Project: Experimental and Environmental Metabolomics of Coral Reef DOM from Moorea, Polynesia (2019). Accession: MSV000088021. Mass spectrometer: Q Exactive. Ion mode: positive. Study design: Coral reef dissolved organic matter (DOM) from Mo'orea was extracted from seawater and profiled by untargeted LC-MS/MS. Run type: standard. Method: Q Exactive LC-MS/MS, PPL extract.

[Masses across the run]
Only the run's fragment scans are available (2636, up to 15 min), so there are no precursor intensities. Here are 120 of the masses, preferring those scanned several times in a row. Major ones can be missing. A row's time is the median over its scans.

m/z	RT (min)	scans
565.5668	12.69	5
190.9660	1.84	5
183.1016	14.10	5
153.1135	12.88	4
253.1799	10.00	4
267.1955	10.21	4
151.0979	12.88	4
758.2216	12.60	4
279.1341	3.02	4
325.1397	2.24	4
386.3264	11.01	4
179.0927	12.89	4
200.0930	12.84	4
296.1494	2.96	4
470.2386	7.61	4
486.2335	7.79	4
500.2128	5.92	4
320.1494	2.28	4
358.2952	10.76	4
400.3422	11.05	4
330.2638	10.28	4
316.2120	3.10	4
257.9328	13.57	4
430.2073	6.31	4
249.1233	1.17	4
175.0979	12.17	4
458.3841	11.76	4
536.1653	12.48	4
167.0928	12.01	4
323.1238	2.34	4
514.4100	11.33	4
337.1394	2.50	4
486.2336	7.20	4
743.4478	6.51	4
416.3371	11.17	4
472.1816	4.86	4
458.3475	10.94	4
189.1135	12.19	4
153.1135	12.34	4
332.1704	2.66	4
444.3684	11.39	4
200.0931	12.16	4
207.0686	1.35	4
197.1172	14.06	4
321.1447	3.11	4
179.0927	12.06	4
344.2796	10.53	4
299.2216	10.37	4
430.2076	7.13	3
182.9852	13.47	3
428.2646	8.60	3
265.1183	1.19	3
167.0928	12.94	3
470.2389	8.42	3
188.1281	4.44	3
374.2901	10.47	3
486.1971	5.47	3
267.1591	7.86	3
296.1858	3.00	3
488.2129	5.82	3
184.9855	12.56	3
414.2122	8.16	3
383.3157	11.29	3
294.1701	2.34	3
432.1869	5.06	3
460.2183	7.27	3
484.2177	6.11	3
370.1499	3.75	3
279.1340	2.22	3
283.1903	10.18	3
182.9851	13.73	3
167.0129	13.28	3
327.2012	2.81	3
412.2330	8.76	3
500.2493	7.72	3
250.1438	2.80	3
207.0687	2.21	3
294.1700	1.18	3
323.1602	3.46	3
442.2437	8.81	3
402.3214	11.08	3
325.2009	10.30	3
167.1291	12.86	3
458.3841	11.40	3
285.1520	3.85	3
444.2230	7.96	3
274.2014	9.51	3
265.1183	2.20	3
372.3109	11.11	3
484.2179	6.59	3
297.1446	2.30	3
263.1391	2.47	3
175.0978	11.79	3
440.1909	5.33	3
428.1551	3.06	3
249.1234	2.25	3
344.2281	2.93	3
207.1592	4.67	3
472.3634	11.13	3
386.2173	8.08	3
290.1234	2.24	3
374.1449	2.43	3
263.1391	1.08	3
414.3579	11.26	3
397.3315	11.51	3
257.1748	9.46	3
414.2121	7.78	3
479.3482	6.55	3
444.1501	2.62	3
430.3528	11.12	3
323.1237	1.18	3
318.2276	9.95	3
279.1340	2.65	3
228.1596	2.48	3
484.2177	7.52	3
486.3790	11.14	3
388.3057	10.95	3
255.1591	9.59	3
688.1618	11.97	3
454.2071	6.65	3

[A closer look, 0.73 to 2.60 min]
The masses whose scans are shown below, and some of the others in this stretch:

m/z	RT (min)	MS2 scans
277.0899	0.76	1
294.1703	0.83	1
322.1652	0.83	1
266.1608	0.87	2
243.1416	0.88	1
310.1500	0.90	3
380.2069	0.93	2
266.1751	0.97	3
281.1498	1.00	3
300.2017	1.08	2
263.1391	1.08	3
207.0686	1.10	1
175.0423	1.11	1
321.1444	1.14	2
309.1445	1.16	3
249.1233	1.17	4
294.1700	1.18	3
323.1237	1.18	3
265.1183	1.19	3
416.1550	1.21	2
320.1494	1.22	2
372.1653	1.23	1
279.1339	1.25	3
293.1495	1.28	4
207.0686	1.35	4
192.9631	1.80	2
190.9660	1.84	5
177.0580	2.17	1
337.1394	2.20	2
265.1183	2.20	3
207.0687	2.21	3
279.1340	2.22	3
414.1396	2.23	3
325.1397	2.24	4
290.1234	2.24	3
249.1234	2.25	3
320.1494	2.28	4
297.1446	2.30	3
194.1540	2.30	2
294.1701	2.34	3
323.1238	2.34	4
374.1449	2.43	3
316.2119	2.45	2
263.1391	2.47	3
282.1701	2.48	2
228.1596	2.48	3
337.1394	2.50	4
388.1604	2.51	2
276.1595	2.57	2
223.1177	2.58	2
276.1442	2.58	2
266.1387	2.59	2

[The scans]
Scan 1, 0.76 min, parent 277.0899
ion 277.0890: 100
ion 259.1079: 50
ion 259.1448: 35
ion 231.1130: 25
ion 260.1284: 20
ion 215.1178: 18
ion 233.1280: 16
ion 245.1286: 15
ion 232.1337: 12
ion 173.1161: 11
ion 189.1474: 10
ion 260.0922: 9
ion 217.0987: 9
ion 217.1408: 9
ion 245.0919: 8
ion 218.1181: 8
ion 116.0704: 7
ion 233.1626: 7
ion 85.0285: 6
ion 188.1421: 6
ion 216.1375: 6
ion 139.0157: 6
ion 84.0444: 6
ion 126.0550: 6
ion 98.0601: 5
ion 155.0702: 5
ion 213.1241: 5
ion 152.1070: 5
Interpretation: Reads as calcium adduct ion (CaC9H21N2O3S+).

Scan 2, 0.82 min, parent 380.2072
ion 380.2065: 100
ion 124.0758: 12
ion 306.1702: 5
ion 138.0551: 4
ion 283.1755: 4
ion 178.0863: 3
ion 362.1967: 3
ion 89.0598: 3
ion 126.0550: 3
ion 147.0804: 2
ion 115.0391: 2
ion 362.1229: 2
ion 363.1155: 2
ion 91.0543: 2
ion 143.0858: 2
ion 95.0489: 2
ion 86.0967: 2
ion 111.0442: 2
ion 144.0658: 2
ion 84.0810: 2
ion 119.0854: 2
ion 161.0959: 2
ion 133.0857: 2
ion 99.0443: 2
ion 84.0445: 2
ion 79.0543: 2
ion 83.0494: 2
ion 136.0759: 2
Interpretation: Best ion formula, uncertain: C20H30NO6+.
Peak formulas, by exact mass: m/z 380.2065 C20H30NO6+ (precursor); m/z 362.1967 C20H28NO5+; m/z 306.1702 C17H24NO4+; m/z 178.0863 C10H12NO2+; m/z 161.0959 C11H13O+; m/z 147.0804 C10H11O+; m/z 144.0658 C6H10NO3+; m/z 143.0858 C11H11+; m/z 138.0551 C7H8NO2+; m/z 136.0759 C8H10NO+; m/z 133.0857 C6H13O3+; m/z 126.0550 C6H8NO2+; m/z 124.0758 C7H10NO+; m/z 119.0854 C9H11+; m/z 115.0391 C5H7O3+; m/z 111.0442 C6H7O2+; m/z 99.0443 C5H7O2+; m/z 95.0489 C6H7O+; m/z 91.0543 C7H7+; m/z 89.0598 C4H9O2+; m/z 86.0967 C5H12N+; m/z 84.0810 C5H10N+; m/z 84.0445 C4H6NO+; m/z 83.0494 C5H7O+; m/z 79.0543 C6H7+

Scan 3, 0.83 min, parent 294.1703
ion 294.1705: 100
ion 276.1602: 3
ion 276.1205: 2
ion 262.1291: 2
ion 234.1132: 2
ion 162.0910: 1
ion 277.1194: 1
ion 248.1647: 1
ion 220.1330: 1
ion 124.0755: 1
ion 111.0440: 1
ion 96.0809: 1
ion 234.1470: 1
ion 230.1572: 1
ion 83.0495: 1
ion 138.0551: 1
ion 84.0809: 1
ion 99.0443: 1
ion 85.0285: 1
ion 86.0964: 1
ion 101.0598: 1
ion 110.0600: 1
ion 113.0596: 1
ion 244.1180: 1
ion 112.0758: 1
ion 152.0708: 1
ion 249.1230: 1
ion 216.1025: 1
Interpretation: Ion formula C16H24NO4+; adduct and structure open.
Peak formulas, by exact mass: m/z 294.1705 C16H24NO4+ (precursor); m/z 276.1602 C16H22NO3+; m/z 248.1647 C15H22NO2+; m/z 234.1132 C13H16NO3+; m/z 220.1330 C13H18NO2+; m/z 216.1025 C13H14NO2+; m/z 162.0910 C10H12NO+; m/z 152.0708 C8H10NO2+; m/z 138.0551 C7H8NO2+; m/z 124.0755 C7H10NO+; m/z 113.0596 C6H9O2+; m/z 112.0758 C6H10NO+; m/z 111.0440 C6H7O2+; m/z 110.0600 C6H8NO+; m/z 101.0598 C5H9O2+; m/z 99.0443 C5H7O2+; m/z 96.0809 C6H10N+; m/z 86.0964 C5H12N+; m/z 85.0285 C4H5O2+; m/z 84.0809 C5H10N+; m/z 83.0495 C5H7O+

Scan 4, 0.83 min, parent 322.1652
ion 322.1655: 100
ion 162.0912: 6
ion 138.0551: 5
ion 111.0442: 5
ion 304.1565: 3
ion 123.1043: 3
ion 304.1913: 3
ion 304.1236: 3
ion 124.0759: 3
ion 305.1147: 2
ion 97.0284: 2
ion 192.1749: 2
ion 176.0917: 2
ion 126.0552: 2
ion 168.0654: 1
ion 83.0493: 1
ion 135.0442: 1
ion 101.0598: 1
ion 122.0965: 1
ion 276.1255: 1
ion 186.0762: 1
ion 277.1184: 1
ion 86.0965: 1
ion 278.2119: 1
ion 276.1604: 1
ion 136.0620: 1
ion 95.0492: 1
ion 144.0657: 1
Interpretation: Likely formula C17H23NO5 ([M+H]+, ion C17H24NO5+).
Peak formulas, by exact mass: m/z 322.1655 C17H24NO5+ (precursor); m/z 276.1604 C16H22NO3+; m/z 192.1749 C13H22N+; m/z 186.0762 C8H12NO4+; m/z 176.0917 C7H14NO4+; m/z 168.0654 C8H10NO3+; m/z 162.0912 C10H12NO+; m/z 144.0657 C6H10NO3+; m/z 138.0551 C7H8NO2+; m/z 135.0442 C8H7O2+; m/z 126.0552 C6H8NO2+; m/z 124.0759 C7H10NO+; m/z 122.0965 C8H12N+; m/z 111.0442 C6H7O2+; m/z 101.0598 C5H9O2+; m/z 97.0284 C5H5O2+; m/z 95.0492 C6H7O+; m/z 86.0965 C5H12N+; m/z 83.0493 C5H7O+

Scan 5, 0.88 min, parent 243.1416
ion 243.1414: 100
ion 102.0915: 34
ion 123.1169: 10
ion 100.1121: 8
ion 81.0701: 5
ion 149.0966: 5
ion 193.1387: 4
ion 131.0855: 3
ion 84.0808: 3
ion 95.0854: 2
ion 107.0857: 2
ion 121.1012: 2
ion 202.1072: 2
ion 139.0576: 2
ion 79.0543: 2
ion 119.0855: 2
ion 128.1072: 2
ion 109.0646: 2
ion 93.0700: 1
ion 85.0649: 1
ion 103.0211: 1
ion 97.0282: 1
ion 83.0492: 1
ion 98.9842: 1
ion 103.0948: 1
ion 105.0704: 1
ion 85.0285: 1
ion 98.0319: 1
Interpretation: Small ions: 123.1169 C9H15+, 121.1012 C9H13+, 107.0857 C8H11+, 102.0915 C5H12NO+, 95.0854 C7H11+, 84.0808 C5H10N+, 81.0701 C6H9+, 79.0543 C6H7+.

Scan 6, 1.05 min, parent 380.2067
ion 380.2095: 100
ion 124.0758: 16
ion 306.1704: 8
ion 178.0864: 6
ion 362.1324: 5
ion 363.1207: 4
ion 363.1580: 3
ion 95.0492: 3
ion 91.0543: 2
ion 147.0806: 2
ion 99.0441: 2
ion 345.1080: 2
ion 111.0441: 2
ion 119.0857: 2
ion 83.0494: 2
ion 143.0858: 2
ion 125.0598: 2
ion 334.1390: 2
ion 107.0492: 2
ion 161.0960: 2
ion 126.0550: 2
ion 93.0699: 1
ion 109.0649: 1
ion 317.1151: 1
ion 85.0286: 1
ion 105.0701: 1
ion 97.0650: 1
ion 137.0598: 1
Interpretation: Tentative formulas, best first: C20H30NO6+ 0.82. Top candidate: [M+H]+ of C20H29NO6. Under C20H30NO6+: peaks explained: 306.1704 C17H24NO4+, 178.0864 C10H12NO2+, 161.0960 C11H13O+, 147.0806 C10H11O+, 143.0858 C11H11+, 137.0598 C8H9O2+, 126.0550 C6H8NO2+, 125.0598 C7H9O2+, 124.0758 C7H10NO+, 119.0857 C9H11+, 111.0441 C6H7O2+, 109.0649 C7H9O+, 107.0492 C7H7O+, 105.0701 C8H9+, 99.0441 C5H7O2+, 97.0650 C6H9O+, 95.0492 C6H7O+, 93.0699 C7H9+, 91.0543 C7H7+, 85.0286 C4H5O2+, 83.0494 C5H7O+.

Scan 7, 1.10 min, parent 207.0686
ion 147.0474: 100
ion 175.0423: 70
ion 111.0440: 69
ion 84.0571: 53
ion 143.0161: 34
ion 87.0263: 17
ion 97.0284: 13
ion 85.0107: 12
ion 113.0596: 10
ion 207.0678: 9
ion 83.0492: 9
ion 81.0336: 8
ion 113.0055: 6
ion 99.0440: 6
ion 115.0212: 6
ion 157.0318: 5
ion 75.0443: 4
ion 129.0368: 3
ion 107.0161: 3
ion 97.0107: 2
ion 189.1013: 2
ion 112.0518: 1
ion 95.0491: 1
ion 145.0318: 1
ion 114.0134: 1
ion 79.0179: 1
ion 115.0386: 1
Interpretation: Likely formula C8H14O4S ([M+H]+, ion C8H15O4S+).
Peak formulas, by exact mass: m/z 207.0678 C8H15O4S+ (precursor); m/z 175.0423 C7H11O3S+; m/z 157.0318 C7H9O2S+; m/z 147.0474 C6H11O2S+; m/z 143.0161 C6H7O2S+; m/z 115.0212 C5H7OS+; m/z 113.0596 C6H9O2+; m/z 113.0055 C5H5OS+; m/z 111.0440 C6H7O2+; m/z 99.0440 C5H7O2+; m/z 97.0284 C5H5O2+; m/z 87.0263 C4H7S+; m/z 85.0107 C4H5S+; m/z 83.0492 C5H7O+; m/z 81.0336 C5H5O+; m/z 75.0443 C3H7O2+

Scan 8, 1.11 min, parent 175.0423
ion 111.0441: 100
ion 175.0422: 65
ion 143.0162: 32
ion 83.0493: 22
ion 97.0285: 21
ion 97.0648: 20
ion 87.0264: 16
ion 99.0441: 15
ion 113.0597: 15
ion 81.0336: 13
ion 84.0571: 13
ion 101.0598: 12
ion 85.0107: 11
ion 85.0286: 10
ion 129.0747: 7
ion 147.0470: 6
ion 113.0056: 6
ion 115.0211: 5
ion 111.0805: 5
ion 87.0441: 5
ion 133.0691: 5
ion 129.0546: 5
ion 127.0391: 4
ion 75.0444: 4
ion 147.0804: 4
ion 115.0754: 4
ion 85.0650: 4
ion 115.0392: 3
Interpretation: Best ion formula, uncertain: C7H11O3S+.
Peak formulas, by exact mass: m/z 175.0422 C7H11O3S+ (precursor); m/z 147.0470 C6H11O2S+; m/z 143.0162 C6H7O2S+; m/z 129.0546 C6H9O3+; m/z 127.0391 C6H7O3+; m/z 115.0754 C6H11O2+; m/z 115.0211 C5H7OS+; m/z 113.0597 C6H9O2+; m/z 113.0056 C5H5OS+; m/z 111.0805 C7H11O+; m/z 111.0441 C6H7O2+; m/z 101.0598 C5H9O2+; m/z 99.0441 C5H7O2+; m/z 97.0648 C6H9O+; m/z 97.0285 C5H5O2+; m/z 87.0441 C4H7O2+; m/z 87.0264 C4H7S+; m/z 85.0286 C4H5O2+; m/z 85.0107 C4H5S+; m/z 83.0493 C5H7O+; m/z 81.0336 C5H5O+; m/z 75.0444 C3H7O2+

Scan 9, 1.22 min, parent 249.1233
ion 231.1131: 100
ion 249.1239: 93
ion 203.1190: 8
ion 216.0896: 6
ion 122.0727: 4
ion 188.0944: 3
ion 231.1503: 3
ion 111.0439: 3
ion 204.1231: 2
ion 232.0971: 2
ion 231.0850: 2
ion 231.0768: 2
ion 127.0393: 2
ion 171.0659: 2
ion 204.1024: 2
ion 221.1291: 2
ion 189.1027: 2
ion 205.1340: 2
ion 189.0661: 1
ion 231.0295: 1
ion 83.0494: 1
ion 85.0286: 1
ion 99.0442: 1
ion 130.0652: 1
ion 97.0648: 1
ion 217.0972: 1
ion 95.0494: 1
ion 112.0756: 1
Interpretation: Ion formula C13H17N2O3+; adduct and structure open.
Peak formulas, by exact mass: m/z 249.1239 C13H17N2O3+ (precursor); m/z 231.1131 C13H15N2O2+

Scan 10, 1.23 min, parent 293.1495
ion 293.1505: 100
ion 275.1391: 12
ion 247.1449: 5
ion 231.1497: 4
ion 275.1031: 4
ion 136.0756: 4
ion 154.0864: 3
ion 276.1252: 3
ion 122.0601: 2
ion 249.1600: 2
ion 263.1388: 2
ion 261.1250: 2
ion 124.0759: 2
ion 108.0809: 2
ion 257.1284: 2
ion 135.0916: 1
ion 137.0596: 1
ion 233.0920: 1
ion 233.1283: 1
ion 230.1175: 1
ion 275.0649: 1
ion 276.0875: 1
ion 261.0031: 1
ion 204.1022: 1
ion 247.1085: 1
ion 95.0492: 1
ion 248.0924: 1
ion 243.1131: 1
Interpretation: Ion formula C15H21N2O4+; adduct and structure open.
Peak formulas, by exact mass: m/z 293.1505 C15H21N2O4+ (precursor); m/z 275.1391 C15H19N2O3+; m/z 263.1388 C14H19N2O3+; m/z 257.1284 C15H17N2O2+; m/z 249.1600 C14H21N2O2+; m/z 248.0924 C13H14NO4+; m/z 247.1449 C14H19N2O2+; m/z 247.1085 C13H15N2O3+; m/z 243.1131 C14H15N2O2+; m/z 233.1283 C13H17N2O2+; m/z 233.0920 C12H13N2O3+; m/z 231.1497 C14H19N2O+; m/z 230.1175 C14H16NO2+; m/z 204.1022 C12H14NO2+; m/z 154.0864 C8H12NO2+; m/z 137.0596 C8H9O2+; m/z 136.0756 C8H10NO+; m/z 135.0916 C8H11N2+; m/z 124.0759 C7H10NO+; m/z 122.0601 C7H8NO+; m/z 108.0809 C7H10N+; m/z 95.0492 C6H7O+

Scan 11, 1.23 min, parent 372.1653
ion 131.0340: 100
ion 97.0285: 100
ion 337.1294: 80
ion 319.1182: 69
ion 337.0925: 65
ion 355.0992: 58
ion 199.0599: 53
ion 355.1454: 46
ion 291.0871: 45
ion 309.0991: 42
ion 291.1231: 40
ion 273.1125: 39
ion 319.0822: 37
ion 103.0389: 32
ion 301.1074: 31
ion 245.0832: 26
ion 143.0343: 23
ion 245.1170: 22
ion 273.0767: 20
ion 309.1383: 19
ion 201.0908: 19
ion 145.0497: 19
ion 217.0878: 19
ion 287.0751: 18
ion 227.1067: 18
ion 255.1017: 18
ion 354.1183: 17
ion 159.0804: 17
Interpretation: Best ion formula, uncertain: C17H26NO8+.
Peak formulas, by exact mass: m/z 337.1294 C17H21O7+; m/z 319.1182 C17H19O6+; m/z 301.1074 C17H17O5+; m/z 291.1231 C16H19O5+; m/z 291.0871 C15H15O6+; m/z 273.1125 C16H17O4+; m/z 273.0767 C15H13O5+; m/z 255.1017 C16H15O3+; m/z 245.1170 C15H17O3+; m/z 227.1067 C15H15O2+; m/z 201.0908 C13H13O2+; m/z 199.0599 C9H11O5+; m/z 159.0804 C11H11O+; m/z 145.0497 C6H9O4+; m/z 143.0343 C6H7O4+; m/z 131.0340 C5H7O4+; m/z 103.0389 C4H7O3+; m/z 97.0285 C5H5O2+

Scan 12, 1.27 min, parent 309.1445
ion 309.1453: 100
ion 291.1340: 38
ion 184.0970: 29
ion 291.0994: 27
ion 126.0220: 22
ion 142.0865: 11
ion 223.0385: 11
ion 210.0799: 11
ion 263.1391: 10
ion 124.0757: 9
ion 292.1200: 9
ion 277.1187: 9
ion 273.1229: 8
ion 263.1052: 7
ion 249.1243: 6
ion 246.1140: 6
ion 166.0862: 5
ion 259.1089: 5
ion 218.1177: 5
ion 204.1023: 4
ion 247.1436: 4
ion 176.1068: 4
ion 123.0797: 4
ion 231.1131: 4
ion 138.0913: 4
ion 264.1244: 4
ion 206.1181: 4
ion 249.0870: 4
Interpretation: Ion formula C15H21N2O5+; adduct and structure open.
Peak formulas, by exact mass: m/z 309.1453 C15H21N2O5+ (precursor); m/z 291.1340 C15H19N2O4+; m/z 277.1187 C14H17N2O4+; m/z 273.1229 C15H17N2O3+; m/z 263.1391 C14H19N2O3+; m/z 249.1243 C13H17N2O3+; m/z 249.0870 C12H13N2O4+; m/z 247.1436 C14H19N2O2+; m/z 231.1131 C13H15N2O2+; m/z 218.1177 C13H16NO2+; m/z 210.0799 C13H10N2O+•; m/z 206.1181 C12H16NO2+; m/z 204.1023 C12H14NO2+; m/z 184.0970 C9H14NO3+; m/z 176.1068 C11H14NO+; m/z 166.0862 C9H12NO2+; m/z 142.0865 C7H12NO2+; m/z 138.0913 C8H12NO+; m/z 124.0757 C7H10NO+; m/z 123.0797 C8H11O+

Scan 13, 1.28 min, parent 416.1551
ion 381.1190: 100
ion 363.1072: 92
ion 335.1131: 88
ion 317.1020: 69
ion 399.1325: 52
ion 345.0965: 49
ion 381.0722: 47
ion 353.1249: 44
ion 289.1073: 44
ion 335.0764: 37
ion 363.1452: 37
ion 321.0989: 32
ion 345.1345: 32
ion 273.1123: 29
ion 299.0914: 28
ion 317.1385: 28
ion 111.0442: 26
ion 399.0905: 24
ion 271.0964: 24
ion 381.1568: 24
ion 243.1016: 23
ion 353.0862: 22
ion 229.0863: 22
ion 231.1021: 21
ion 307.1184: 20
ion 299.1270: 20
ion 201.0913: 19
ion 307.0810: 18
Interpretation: Likely formula C18H22O10 ([M+NH4]+, ion C18H26NO10+).
Peak formulas, by exact mass: m/z 381.1190 C18H21O9+; m/z 363.1072 C18H19O8+; m/z 353.0862 C16H17O9+; m/z 345.0965 C18H17O7+; m/z 335.1131 C17H19O7+; m/z 335.0764 C16H15O8+; m/z 317.1020 C17H17O6+; m/z 307.1184 C16H19O6+; m/z 307.0810 C15H15O7+; m/z 299.0914 C17H15O5+; m/z 289.1073 C16H17O5+; m/z 273.1123 C16H17O4+; m/z 271.0964 C16H15O4+; m/z 243.1016 C15H15O3+; m/z 231.1021 C14H15O3+; m/z 201.0913 C13H13O2+; m/z 111.0442 C6H7O2+

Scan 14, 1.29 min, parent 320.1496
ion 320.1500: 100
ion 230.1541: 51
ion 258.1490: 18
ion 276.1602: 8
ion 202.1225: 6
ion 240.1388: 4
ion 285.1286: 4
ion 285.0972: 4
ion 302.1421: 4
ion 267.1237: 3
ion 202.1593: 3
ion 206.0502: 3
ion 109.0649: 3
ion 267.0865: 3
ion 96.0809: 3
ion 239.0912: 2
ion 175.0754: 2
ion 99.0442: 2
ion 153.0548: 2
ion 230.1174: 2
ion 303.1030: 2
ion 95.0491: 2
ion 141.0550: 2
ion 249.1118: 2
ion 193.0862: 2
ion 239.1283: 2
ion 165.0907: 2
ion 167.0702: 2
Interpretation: Likely formula C17H21NO5 ([M+H]+, ion C17H22NO5+).
Peak formulas, by exact mass: m/z 320.1500 C17H22NO5+ (precursor); m/z 276.1602 C16H22NO3+; m/z 267.1237 C14H19O5+; m/z 258.1490 C16H20NO2+; m/z 240.1388 C16H18NO+; m/z 239.0912 C12H15O5+; m/z 230.1541 C15H20NO+; m/z 230.1174 C14H16NO2+; m/z 202.1593 C14H20N+; m/z 202.1225 C13H16NO+; m/z 175.0754 C11H11O2+; m/z 153.0548 C8H9O3+; m/z 109.0649 C7H9O+; m/z 99.0442 C5H7O2+; m/z 96.0809 C6H10N+

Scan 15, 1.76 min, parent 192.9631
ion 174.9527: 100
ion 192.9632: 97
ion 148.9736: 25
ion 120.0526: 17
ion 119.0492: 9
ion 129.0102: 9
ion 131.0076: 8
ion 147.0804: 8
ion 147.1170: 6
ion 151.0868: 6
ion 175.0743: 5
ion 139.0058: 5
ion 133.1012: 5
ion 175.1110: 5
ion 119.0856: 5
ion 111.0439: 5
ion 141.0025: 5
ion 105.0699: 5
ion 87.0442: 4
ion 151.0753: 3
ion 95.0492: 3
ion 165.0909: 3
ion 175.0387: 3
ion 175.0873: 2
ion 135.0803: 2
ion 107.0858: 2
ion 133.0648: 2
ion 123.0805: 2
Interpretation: Best ion formula, uncertain: C7H5Cl2O2+. What was isolated is the M+2 isotope of that ion.

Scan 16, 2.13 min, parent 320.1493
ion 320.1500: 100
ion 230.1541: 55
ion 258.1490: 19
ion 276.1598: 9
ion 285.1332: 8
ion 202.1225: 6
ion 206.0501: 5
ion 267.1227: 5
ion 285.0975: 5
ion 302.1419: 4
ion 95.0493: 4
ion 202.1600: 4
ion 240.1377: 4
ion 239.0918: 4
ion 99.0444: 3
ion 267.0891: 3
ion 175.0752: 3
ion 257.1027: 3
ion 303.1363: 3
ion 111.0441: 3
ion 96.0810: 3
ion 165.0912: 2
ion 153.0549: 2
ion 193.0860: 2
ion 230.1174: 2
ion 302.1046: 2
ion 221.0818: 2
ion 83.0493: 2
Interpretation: Likely formula C17H21NO5 ([M+H]+, ion C17H22NO5+).
Peak formulas, by exact mass: m/z 320.1500 C17H22NO5+ (precursor); m/z 276.1598 C16H22NO3+; m/z 267.1227 C14H19O5+; m/z 258.1490 C16H20NO2+; m/z 240.1377 C16H18NO+; m/z 239.0918 C12H15O5+; m/z 230.1541 C15H20NO+; m/z 230.1174 C14H16NO2+; m/z 202.1600 C14H20N+; m/z 202.1225 C13H16NO+; m/z 193.0860 C11H13O3+; m/z 175.0752 C11H11O2+; m/z 165.0912 C10H13O2+; m/z 153.0549 C8H9O3+; m/z 111.0441 C6H7O2+; m/z 99.0444 C5H7O2+; m/z 96.0810 C6H10N+; m/z 95.0493 C6H7O+

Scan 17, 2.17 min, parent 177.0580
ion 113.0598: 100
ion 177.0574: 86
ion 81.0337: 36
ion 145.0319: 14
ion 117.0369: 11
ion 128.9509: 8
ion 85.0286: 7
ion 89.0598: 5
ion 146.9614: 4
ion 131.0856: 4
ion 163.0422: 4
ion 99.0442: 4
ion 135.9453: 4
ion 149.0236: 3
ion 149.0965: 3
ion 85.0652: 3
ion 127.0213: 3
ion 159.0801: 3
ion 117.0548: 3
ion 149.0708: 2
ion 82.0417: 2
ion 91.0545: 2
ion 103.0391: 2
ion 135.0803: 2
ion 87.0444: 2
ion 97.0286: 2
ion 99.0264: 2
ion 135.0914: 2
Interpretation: Best ion formula, uncertain: C7H13O3S+. This ion alone may not settle the call.
Peak formulas, by exact mass: m/z 177.0574 C7H13O3S+ (precursor); m/z 145.0319 C6H9O2S+; m/z 117.0369 C5H9OS+; m/z 113.0598 C6H9O2+; m/z 89.0598 C4H9O2+; m/z 85.0286 C4H5O2+; m/z 81.0337 C5H5O+

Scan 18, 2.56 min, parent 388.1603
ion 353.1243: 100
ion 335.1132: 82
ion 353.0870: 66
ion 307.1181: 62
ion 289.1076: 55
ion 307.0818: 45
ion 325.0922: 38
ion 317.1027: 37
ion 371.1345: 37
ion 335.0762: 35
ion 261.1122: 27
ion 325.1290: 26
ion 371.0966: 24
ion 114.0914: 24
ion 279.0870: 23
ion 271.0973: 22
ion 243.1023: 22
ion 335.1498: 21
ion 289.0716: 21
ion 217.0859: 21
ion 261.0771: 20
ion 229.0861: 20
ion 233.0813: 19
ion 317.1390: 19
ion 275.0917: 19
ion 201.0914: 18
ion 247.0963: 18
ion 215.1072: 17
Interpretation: Ion formula C17H26NO9+; adduct and structure open.
Peak formulas, by exact mass: m/z 371.1345 C17H23O9+; m/z 353.1243 C17H21O8+; m/z 335.1132 C17H19O7+; m/z 325.1290 C16H21O7+; m/z 325.0922 C15H17O8+; m/z 317.1027 C17H17O6+; m/z 307.1181 C16H19O6+; m/z 307.0818 C15H15O7+; m/z 289.1076 C16H17O5+; m/z 289.0716 C15H13O6+; m/z 279.0870 C14H15O6+; m/z 275.0917 C15H15O5+; m/z 271.0973 C16H15O4+; m/z 261.1122 C15H17O4+; m/z 247.0963 C14H15O4+; m/z 243.1023 C15H15O3+; m/z 229.0861 C14H13O3+; m/z 215.1072 C14H15O2+; m/z 201.0914 C13H13O2+

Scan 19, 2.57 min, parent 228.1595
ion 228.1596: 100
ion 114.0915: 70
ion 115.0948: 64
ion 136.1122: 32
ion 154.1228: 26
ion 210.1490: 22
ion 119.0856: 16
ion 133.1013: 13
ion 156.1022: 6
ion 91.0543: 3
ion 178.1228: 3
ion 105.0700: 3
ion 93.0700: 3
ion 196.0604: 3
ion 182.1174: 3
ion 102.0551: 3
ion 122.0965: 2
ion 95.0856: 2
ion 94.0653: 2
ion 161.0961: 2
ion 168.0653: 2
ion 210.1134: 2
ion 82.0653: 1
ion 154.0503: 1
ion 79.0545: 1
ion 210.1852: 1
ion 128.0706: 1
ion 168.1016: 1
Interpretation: Likely formula C12H21NO3 ([M+H]+, ion C12H22NO3+).
Peak formulas, by exact mass: m/z 228.1596 C12H22NO3+ (precursor); m/z 210.1490 C12H20NO2+; m/z 178.1228 C11H16NO+; m/z 156.1022 C8H14NO2+; m/z 154.1228 C9H16NO+; m/z 136.1122 C9H14N+; m/z 133.1013 C10H13+; m/z 119.0856 C9H11+; m/z 114.0915 C6H12NO+; m/z 105.0700 C8H9+; m/z 93.0700 C7H9+; m/z 91.0543 C7H7+

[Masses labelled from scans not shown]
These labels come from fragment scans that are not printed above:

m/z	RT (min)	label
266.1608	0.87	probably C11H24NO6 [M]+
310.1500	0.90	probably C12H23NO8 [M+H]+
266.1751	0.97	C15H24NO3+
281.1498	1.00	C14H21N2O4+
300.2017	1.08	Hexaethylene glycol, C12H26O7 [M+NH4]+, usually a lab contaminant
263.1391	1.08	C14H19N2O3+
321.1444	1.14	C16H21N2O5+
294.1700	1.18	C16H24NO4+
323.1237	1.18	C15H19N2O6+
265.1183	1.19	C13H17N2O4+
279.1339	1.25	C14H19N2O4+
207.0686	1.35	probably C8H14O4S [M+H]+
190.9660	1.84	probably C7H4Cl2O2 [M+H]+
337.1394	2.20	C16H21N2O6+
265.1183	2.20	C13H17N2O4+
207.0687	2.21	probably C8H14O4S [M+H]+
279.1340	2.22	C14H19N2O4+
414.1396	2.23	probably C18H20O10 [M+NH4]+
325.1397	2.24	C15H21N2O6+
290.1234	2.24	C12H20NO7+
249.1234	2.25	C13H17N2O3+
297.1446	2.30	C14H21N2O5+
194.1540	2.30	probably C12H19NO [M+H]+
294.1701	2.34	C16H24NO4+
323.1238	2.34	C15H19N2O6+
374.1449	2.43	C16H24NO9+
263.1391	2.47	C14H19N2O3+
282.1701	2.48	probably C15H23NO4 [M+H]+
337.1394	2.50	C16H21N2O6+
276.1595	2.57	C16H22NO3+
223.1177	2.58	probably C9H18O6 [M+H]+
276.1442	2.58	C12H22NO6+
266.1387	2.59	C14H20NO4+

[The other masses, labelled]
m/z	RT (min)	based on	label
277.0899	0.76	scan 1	probably a calcium adduct ion
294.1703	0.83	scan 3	C16H24NO4+
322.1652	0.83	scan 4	probably C17H23NO5 [M+H]+
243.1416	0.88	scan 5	unassigned
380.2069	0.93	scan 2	tentatively C20H30NO6+
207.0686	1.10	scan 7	probably C8H14O4S [M+H]+
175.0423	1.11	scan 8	tentatively C7H11O3S+
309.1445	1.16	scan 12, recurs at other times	C15H21N2O5+ (perhaps background, or a peak's tail)
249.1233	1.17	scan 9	C13H17N2O3+
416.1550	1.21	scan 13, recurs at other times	probably C18H22O10 [M+NH4]+ (perhaps background, or a peak's tail)
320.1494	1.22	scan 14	probably C17H21NO5 [M+H]+
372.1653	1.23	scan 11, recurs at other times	tentatively C17H26NO8+ (perhaps background, or a peak's tail)
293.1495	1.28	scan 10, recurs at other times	C15H21N2O4+ (perhaps background, or a peak's tail)
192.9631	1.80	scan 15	perhaps an isotope peak of C7H5Cl2O2+
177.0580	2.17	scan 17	tentatively C7H13O3S+
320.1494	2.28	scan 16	probably C17H21NO5 [M+H]+
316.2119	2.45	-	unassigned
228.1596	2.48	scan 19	probably C12H21NO3 [M+H]+
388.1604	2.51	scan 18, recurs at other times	C17H26NO9+ (perhaps background, or a peak's tail)